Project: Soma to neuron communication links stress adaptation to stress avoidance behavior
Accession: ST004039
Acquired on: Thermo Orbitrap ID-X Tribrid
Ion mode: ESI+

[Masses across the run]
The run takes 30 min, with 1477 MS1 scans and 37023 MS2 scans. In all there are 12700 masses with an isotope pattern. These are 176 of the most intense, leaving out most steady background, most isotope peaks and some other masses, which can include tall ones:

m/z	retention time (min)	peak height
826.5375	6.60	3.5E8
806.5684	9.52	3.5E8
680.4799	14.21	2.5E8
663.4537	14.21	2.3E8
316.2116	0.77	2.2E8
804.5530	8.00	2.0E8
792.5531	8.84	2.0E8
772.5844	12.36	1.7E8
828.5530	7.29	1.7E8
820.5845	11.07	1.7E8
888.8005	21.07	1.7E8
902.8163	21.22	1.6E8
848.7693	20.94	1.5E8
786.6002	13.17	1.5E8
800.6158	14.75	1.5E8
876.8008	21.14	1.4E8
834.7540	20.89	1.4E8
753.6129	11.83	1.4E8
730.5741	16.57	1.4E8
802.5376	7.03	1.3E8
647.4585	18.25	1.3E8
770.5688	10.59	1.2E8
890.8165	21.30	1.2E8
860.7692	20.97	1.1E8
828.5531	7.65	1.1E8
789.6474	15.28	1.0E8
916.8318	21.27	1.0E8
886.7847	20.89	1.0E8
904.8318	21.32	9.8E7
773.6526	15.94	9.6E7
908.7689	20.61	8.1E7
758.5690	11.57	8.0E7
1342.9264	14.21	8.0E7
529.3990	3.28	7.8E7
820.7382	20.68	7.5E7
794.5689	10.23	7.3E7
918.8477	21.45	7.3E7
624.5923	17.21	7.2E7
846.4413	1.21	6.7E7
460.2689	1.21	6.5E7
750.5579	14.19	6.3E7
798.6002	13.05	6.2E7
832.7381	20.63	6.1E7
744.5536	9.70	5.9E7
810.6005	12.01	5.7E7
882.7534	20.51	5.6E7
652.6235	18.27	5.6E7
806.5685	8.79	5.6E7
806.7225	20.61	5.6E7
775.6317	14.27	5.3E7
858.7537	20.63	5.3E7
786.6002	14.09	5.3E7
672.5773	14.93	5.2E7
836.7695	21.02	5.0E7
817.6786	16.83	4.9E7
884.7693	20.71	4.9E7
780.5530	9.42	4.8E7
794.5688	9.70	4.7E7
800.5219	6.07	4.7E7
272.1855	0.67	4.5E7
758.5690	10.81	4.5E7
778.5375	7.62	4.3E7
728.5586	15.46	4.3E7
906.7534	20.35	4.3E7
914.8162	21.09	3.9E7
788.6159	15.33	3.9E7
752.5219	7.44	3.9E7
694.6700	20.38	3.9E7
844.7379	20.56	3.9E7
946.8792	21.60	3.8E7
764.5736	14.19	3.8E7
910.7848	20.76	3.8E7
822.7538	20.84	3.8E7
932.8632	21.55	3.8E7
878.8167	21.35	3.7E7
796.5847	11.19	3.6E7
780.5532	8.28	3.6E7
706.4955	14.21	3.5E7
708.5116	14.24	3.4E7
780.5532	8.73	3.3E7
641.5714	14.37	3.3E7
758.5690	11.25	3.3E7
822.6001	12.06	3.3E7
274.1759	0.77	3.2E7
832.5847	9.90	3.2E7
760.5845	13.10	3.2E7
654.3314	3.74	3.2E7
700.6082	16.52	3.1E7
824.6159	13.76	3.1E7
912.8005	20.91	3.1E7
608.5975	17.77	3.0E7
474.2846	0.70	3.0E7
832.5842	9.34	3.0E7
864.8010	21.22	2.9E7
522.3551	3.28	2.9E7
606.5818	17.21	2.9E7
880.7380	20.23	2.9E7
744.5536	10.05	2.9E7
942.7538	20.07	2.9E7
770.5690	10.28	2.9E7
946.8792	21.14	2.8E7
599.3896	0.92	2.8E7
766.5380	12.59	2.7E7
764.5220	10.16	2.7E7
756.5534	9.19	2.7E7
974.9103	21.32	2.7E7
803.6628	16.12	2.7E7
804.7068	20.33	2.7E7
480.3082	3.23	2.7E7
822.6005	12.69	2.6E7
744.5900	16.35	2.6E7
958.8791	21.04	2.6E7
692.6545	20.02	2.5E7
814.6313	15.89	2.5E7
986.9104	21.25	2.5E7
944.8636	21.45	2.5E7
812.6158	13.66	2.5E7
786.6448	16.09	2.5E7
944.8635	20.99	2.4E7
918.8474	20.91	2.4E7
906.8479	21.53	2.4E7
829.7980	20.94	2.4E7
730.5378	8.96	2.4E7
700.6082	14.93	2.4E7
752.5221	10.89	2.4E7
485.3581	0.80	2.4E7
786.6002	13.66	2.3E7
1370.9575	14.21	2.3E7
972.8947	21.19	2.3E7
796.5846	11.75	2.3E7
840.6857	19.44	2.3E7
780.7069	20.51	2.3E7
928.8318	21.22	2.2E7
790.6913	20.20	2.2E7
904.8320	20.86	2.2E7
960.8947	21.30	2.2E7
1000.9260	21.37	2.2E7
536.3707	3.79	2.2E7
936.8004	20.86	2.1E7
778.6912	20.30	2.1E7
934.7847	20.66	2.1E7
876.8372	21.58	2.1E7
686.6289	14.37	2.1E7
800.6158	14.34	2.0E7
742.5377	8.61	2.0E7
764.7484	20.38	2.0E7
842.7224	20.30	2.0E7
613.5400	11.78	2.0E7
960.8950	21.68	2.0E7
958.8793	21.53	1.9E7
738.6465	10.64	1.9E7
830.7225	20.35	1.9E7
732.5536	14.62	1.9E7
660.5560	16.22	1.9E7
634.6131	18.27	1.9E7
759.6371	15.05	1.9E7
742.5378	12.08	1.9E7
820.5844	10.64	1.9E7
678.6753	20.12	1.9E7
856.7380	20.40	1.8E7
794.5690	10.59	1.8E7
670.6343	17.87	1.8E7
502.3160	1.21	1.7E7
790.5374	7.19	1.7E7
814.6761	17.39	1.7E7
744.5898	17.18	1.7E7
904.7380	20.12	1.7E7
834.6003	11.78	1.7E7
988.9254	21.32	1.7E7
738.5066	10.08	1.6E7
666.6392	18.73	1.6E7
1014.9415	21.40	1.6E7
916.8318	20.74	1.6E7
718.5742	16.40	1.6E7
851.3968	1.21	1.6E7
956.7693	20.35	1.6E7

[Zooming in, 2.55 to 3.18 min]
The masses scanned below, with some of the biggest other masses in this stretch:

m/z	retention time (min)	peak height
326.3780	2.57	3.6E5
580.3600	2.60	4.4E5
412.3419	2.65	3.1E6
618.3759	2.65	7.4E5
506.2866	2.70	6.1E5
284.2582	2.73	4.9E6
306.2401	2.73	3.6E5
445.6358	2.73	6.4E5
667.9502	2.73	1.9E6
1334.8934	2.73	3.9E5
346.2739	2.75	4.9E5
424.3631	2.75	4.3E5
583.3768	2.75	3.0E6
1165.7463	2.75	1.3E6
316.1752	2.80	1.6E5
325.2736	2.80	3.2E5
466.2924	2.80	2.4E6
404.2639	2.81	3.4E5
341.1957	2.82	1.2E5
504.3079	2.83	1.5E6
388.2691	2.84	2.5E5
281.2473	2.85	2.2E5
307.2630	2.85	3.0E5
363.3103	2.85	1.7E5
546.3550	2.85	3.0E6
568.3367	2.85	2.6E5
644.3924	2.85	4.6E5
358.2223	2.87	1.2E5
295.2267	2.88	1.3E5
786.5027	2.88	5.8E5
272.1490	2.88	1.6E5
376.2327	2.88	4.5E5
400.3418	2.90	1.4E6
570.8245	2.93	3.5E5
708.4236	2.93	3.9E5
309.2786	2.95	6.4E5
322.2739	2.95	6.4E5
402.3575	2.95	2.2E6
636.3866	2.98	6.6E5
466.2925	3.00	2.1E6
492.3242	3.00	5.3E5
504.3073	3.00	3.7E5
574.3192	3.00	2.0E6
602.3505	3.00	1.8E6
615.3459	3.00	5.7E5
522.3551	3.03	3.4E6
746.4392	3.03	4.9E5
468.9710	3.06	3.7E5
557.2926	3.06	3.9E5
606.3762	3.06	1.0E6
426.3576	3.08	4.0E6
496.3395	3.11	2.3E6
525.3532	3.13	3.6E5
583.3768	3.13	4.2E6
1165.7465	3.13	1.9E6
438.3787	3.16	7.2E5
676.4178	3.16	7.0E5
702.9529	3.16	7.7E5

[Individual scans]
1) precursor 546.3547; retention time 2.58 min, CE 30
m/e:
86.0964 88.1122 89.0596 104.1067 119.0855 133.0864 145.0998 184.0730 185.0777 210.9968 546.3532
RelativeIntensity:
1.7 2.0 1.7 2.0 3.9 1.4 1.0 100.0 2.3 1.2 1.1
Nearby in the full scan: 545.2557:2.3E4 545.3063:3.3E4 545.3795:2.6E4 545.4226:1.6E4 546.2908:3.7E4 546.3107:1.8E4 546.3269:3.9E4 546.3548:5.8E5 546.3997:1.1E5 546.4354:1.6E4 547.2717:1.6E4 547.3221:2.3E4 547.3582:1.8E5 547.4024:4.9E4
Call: The ion is C28H53NO7P+. (p = 0.99). Likely class: Glycerophospholipids.
Annotated peaks: 546.3532 C28H53NO7P+ precursor | 184.0730 C5H15NO4P+

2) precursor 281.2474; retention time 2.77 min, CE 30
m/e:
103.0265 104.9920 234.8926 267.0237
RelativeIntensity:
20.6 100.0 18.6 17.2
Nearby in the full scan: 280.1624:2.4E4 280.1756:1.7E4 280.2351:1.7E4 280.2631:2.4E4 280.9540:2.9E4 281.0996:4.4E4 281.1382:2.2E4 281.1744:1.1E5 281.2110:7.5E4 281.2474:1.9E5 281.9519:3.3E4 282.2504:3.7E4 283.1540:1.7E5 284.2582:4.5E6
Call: Best ion formula, uncertain: C18H33O2+. This scan alone may not settle the call. Much of the strong signal is not assigned to this ion. The spectrum may be mixed.

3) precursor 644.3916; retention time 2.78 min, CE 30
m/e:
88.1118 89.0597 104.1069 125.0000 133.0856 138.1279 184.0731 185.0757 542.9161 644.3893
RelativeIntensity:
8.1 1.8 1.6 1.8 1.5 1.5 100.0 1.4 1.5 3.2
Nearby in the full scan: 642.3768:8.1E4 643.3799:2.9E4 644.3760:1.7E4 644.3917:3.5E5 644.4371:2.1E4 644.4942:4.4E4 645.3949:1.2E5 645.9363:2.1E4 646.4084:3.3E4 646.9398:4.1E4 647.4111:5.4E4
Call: Best ion formula, uncertain: C33H59NO9P+. Another ion of the same compound would help confirm this. (p = 0.89).
Annotated peaks: 644.3893 C33H59NO9P+ precursor | 184.0731 C5H15NO4P+ | 88.1118 C5H14N+

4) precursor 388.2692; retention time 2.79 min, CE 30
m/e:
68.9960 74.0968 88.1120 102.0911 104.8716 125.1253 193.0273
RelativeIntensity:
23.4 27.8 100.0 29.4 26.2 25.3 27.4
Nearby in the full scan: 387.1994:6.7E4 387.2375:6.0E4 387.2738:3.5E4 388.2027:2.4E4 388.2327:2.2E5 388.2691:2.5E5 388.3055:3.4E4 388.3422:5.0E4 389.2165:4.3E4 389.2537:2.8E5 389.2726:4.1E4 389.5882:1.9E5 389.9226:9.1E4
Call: Best ion formula, uncertain: C20H38NO6+. (p = 0.72) The spectrum may be mixed.
Annotated peaks: 102.0911 C5H12NO+ | 88.1120 C5H14N+ | 74.0968 C4H12N+ | 68.9960 C3HO2+

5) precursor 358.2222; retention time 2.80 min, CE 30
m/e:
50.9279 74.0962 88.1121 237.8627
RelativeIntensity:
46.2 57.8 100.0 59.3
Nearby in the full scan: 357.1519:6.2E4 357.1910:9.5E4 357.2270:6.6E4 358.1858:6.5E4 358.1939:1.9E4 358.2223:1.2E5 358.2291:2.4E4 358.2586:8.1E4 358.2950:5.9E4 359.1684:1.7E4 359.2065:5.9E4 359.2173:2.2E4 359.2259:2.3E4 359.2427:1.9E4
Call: Best ion formula, uncertain: C18H32NO6+. Another ion of the same compound would help confirm this. (p = 0.77) The spectrum may be mixed.
Annotated peaks: 88.1121 C5H14N+ | 74.0962 C4H12N+

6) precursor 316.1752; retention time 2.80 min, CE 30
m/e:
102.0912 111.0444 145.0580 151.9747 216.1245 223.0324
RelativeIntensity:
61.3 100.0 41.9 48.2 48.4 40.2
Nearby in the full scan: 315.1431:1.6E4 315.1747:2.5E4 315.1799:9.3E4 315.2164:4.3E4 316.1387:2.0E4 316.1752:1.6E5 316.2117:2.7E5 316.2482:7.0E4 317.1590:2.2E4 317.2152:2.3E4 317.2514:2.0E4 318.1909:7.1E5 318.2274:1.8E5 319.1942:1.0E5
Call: Best ion formula, uncertain: C15H26NO6+. This scan alone may not settle the call. The spectrum may be mixed.

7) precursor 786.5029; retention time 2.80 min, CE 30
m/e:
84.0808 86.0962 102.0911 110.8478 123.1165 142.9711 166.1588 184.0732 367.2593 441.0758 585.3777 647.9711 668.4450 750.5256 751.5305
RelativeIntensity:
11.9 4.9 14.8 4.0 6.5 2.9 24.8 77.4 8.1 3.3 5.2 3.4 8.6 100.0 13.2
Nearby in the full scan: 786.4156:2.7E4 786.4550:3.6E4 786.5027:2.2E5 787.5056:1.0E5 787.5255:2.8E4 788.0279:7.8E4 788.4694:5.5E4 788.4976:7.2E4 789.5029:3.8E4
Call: Losses from the precursor: HCl to 750.5256. By mass alone: 166.1588 C11H20N+, 123.1165 C9H15+, 102.0911 C5H12NO+, 84.0808 C5H10N+. Formula: undetermined. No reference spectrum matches.

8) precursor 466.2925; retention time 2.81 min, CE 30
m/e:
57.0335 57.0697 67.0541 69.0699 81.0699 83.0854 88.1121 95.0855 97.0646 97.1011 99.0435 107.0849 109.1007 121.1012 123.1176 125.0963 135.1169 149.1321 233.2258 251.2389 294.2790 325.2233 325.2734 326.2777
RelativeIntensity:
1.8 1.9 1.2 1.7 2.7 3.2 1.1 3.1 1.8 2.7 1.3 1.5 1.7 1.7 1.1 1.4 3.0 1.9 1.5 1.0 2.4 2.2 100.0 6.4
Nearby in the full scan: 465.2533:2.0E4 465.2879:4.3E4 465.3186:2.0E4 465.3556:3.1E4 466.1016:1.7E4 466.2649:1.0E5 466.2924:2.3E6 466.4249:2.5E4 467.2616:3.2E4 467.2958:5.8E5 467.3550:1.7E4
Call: lysophosphatidylethanolamine; LPE 17:1; C22H44NO7P; [M+H]+.
Annotated peaks: 325.2734 C20H37O3+ loss of C2H8NO4P

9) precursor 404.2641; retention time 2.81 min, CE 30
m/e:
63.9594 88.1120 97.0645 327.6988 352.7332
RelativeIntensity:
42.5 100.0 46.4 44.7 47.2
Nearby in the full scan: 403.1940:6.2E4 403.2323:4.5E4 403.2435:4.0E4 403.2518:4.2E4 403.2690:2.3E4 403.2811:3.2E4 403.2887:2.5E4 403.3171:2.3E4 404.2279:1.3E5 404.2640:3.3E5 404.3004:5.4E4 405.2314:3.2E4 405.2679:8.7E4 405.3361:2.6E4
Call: Best ion formula, uncertain: C20H38NO7+. This scan alone may not settle the call. (p = 0.88).
Annotated peaks: 97.0645 C6H9O+ | 88.1120 C5H14N+

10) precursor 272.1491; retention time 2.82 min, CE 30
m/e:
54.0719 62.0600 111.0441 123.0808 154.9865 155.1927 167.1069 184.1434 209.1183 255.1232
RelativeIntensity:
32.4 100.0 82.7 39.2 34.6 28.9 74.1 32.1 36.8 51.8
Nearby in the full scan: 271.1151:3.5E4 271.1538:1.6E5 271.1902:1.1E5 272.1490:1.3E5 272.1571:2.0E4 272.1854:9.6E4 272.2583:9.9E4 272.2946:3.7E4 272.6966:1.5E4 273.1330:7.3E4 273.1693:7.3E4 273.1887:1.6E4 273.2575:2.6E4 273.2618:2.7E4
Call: Best ion formula, uncertain: C13H22NO5+. This scan alone may not settle the call. (p = 0.81) The spectrum may be mixed.
Annotated peaks: 167.1069 C10H15O2+ loss of C3H7NO3 | 123.0808 C8H11O+ loss of C5H11NO4 | 111.0441 C6H7O2+ loss of C7H15NO3

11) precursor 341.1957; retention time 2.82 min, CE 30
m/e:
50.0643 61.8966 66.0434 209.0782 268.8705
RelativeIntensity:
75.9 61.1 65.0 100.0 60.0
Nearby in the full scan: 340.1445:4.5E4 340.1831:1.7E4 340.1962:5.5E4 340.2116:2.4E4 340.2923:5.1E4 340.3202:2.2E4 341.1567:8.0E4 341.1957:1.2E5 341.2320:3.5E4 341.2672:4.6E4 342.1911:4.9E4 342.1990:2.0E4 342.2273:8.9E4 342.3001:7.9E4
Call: Best ion formula, uncertain: C18H29O6+. This scan alone may not settle the call. Much of the strong signal is not assigned to this ion. The spectrum may be mixed.

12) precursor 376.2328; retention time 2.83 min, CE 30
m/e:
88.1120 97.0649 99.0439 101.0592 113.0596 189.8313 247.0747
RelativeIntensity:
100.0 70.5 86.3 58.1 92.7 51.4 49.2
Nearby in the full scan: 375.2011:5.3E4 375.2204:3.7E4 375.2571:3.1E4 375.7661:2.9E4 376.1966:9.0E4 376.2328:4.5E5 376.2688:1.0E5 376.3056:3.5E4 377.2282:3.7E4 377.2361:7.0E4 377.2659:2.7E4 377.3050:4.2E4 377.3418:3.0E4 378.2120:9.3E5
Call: Best ion formula, uncertain: C18H34NO7+. This scan alone may not settle the call. (p = 0.89).
Annotated peaks: 113.0596 C6H9O2+ | 101.0592 C5H9O2+ | 99.0439 C5H7O2+ | 97.0649 C6H9O+ | 88.1120 C5H14N+

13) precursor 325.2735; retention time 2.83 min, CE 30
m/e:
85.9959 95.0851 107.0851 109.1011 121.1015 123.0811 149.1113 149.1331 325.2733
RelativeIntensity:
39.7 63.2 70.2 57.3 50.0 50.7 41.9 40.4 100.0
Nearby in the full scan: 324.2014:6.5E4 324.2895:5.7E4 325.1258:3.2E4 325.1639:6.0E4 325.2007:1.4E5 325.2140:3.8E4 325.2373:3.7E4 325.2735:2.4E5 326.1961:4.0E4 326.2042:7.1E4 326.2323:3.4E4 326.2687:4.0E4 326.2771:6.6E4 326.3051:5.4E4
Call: Best ion formula, uncertain: C20H37O3+. (p = 0.79) The spectrum may be mixed.
Annotated peaks: 325.2733 C20H37O3+ precursor | 149.1331 C11H17+ loss of C9H20O3 | 123.0811 C8H11O+ | 121.1015 C9H13+ | 109.1011 C8H13+ | 107.0851 C8H11+ | 95.0851 C7H11+

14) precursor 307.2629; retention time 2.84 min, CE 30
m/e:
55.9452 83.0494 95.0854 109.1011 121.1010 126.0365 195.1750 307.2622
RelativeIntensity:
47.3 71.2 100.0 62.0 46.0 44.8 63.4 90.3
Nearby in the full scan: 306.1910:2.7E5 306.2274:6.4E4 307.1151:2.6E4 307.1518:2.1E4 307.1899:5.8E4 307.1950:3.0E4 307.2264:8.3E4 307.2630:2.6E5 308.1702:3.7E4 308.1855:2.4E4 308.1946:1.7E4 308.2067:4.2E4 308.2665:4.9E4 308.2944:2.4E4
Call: The ion is C20H35O2+. (p = 1.00).
Candidates for C20H34O2 [M+H]+, with the chance of each: 12% 16-hydroxy-2,6,10,14-tetramethylhexadeca-2,6,14-trien-4-one, CC(C)=CC(=O)CC(C)=CCCC(C)CCCC(C)=CCO | 88% something else
Annotated peaks: 307.2622 C20H35O2+ precursor | 121.1010 C9H13+ loss of C11H22O2 | 109.1011 C8H13+ loss of C12H22O2 | 95.0854 C7H11+ | 83.0494 C5H7O+

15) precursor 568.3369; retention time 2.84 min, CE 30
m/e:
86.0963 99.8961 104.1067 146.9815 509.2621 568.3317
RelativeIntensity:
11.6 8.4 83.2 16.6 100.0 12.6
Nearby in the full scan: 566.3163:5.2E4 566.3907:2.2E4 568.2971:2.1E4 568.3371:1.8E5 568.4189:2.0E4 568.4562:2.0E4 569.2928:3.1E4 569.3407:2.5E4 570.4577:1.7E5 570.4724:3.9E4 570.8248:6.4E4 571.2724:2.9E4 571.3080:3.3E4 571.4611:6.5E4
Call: C28H52NNaO7P+; most likely C28H52NO7P as [M+Na]+. No structure assigned. (p = 0.94). Likely class: Glycerophospholipids.
Annotated peaks: 568.3317 C28H52NNaO7P+ precursor | 509.2621 C25H43NaO7P+ loss of C3H9N | 146.9815 C2H5NaO4P+ | 104.1067 C5H14NO+ | 86.0963 C5H12N+

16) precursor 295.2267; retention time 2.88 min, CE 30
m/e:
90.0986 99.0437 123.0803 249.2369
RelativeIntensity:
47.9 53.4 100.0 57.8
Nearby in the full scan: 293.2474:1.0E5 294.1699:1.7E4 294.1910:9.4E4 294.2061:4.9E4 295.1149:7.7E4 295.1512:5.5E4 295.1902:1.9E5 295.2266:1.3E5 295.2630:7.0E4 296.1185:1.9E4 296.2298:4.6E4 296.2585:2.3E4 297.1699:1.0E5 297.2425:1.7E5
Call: Best ion formula, uncertain: C18H31O3+. (p = 0.72) The spectrum may be mixed.
Annotated peaks: 123.0803 C8H11O+ loss of C10H20O2 | 99.0437 C5H7O2+ loss of C13H24O

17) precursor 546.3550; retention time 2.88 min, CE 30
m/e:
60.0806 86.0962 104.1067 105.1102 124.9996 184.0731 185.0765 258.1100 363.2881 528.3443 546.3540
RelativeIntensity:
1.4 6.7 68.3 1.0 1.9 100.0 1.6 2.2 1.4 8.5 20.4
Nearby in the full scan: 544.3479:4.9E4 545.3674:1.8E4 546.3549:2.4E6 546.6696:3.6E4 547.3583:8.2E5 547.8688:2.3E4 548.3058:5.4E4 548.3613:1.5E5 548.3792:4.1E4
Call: Comes out with scan 15, and the two masses fit one molecule, C28H52NO7P, as [M+Na]+ there and [M+H]+ here. lysophosphatidylcholine; LPC 20:3; C28H52NO7P; [M+H]+. The chain is known only by its carbons and double bonds.
Annotated peaks: 546.3540 C28H53NO7P+ precursor | 528.3443 C28H51NO6P+ loss of H2O | 184.0731 C5H15NO4P+ | 104.1067 C5H14NO+ | 86.0962 C5H12N+

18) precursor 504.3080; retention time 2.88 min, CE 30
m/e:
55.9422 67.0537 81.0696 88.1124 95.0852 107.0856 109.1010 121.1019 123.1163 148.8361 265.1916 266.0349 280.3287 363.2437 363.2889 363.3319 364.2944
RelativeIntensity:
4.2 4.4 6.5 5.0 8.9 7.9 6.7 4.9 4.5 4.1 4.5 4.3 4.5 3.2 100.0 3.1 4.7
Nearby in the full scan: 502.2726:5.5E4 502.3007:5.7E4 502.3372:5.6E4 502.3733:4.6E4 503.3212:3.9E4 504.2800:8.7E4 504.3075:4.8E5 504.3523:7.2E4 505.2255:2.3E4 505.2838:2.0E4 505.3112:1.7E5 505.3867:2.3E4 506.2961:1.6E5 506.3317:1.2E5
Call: LPE 20:3, C25H46NO7P, [M+H]+; lysophosphatidylethanolamine by its class-specific fragments. Double-bond position and branching are not determined.
Annotated peaks: 363.2889 C23H39O3+ loss of C2H8NO4P | 265.1916 C13H30O3P+ | 123.1163 C9H15+ | 121.1019 C9H13+ | 109.1010 C8H13+ | 107.0856 C8H11+ | 95.0852 C7H11+ | 88.1124 C5H14N+ | 81.0696 C6H9+ | 67.0537 C5H7+

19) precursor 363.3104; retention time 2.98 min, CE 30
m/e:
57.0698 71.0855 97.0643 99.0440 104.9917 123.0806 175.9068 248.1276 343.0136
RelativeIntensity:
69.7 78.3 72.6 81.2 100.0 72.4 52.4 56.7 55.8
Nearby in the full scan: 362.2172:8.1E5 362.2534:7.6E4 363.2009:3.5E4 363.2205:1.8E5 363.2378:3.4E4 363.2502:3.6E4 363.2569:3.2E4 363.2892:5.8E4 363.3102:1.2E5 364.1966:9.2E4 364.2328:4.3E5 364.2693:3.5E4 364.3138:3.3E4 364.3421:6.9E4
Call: The ion is C20H43O5+. (p = 0.93) Likely class: Organooxygen compounds. This scan alone may not settle the call. The spectrum may be mixed.
Annotated peaks: 123.0806 C8H11O+ | 99.0440 C5H7O2+ | 97.0643 C6H9O+ | 71.0855 C5H11+ | 57.0698 C4H9+

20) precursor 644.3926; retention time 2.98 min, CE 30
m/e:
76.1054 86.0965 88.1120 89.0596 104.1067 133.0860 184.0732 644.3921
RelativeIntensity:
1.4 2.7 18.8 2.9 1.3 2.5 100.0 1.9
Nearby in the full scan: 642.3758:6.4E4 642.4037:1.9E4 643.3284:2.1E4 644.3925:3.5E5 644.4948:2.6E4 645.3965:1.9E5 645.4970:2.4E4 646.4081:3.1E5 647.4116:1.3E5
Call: Best ion formula, uncertain: C33H59NO9P+. Another ion of the same compound would help confirm this. (p = 0.68).
Annotated peaks: 644.3921 C33H59NO9P+ precursor | 184.0732 C5H15NO4P+ | 88.1120 C5H14N+

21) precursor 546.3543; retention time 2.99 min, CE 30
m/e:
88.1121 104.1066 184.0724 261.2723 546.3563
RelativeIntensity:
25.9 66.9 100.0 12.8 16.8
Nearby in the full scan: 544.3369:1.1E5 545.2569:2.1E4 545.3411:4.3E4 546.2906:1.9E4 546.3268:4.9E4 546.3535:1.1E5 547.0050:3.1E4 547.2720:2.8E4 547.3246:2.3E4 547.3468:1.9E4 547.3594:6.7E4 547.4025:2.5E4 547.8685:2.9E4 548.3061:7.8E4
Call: Elutes with scan 15, and together they fit one molecule, C28H52NO7P, as [M+Na]+ there and [M+H]+ here. The ion is then C28H53NO7P+.
Annotated peaks: 546.3563 C28H53NO7P+ precursor | 184.0724 C5H15NO4P+ | 104.1066 C5H14NO+ | 88.1121 C5H14N+

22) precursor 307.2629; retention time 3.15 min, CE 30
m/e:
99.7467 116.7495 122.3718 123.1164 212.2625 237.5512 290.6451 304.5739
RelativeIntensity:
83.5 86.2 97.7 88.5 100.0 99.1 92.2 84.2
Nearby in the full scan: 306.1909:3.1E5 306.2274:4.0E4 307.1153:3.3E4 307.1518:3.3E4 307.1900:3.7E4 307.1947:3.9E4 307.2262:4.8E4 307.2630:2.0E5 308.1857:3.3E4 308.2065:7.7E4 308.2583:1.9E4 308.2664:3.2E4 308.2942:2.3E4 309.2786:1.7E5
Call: The ion is C20H35O2+. This scan alone may not settle the call. Much of the strong signal is not assigned to this ion.

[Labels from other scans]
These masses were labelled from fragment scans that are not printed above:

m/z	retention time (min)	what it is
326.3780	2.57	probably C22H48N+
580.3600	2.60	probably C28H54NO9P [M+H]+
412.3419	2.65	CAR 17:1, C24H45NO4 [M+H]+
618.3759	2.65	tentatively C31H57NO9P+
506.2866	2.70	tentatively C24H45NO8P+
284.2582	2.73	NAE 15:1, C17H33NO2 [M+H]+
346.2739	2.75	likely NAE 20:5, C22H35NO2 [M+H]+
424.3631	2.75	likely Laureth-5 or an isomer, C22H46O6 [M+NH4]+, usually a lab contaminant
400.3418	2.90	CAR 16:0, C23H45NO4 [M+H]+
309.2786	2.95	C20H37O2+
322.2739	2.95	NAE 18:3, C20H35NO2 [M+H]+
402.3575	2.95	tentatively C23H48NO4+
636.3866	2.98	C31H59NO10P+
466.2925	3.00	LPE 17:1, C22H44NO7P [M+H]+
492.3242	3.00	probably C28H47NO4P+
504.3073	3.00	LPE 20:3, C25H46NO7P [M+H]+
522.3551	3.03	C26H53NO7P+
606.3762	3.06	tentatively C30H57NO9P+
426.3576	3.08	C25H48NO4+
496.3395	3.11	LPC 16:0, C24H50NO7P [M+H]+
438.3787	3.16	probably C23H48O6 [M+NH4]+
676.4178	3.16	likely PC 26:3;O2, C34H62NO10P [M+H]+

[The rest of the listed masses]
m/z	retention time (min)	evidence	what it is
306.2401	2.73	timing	probably [M+Na]+ of the molecule that gives 284.2582 (NAE 15:1)
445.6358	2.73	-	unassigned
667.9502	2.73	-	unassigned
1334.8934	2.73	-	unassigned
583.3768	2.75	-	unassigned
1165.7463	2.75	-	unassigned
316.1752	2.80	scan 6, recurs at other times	tentatively C15H26NO6+ (the spectrum may be mixed) (perhaps background, or a peak's tail)
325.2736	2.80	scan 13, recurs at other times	tentatively C20H37O3+ (the spectrum may be mixed) (perhaps background, or a peak's tail)
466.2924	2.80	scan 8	LPE 17:1, C22H44NO7P [M+H]+
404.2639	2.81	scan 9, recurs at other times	tentatively C20H38NO7+ (perhaps background, or a peak's tail)
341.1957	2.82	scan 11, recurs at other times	tentatively C18H29O6+ (the spectrum may be mixed) (perhaps background, or a peak's tail)
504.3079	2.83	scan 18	LPE 20:3, C25H46NO7P [M+H]+
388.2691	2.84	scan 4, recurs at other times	tentatively C20H38NO6+ (the spectrum may be mixed) (perhaps background, or a peak's tail)
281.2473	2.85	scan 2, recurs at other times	tentatively C18H33O2+ (the spectrum may be mixed) (perhaps background, or a peak's tail)
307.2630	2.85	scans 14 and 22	C20H35O2+
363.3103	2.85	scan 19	probably C20H43O5+ (the spectrum may be mixed)
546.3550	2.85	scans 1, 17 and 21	LPC 20:3, C28H52NO7P [M+H]+
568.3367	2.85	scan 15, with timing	probably [M+Na]+ of the molecule that gives 546.3550 (LPC 20:3)
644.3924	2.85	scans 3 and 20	tentatively C33H59NO9P+
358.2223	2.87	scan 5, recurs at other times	tentatively C18H32NO6+ (the spectrum may be mixed) (perhaps background, or a peak's tail)
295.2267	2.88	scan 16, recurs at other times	tentatively C18H31O3+ (the spectrum may be mixed) (perhaps background, or a peak's tail)
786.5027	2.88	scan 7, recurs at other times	unassigned (perhaps background, or a peak's tail)
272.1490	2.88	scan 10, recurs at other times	tentatively C13H22NO5+ (the spectrum may be mixed) (perhaps background, or a peak's tail)
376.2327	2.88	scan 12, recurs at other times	tentatively C18H34NO7+ (perhaps background, or a peak's tail)
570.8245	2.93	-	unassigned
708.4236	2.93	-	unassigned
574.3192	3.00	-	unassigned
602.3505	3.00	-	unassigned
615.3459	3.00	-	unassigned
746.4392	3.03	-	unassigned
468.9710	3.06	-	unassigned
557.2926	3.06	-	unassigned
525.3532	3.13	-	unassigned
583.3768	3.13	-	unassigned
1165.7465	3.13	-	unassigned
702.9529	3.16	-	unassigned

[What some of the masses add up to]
- At 2.73 min, 2 masses probably come from one molecule, NAE 15:1 (C17H33NO2): 284.2582 [M+H]+ and 306.2401 [M+Na]+.
- At 2.85 min, 2 masses probably come from one molecule, LPC 20:3 (C28H52NO7P): 546.3550 [M+H]+ and 568.3367 [M+Na]+.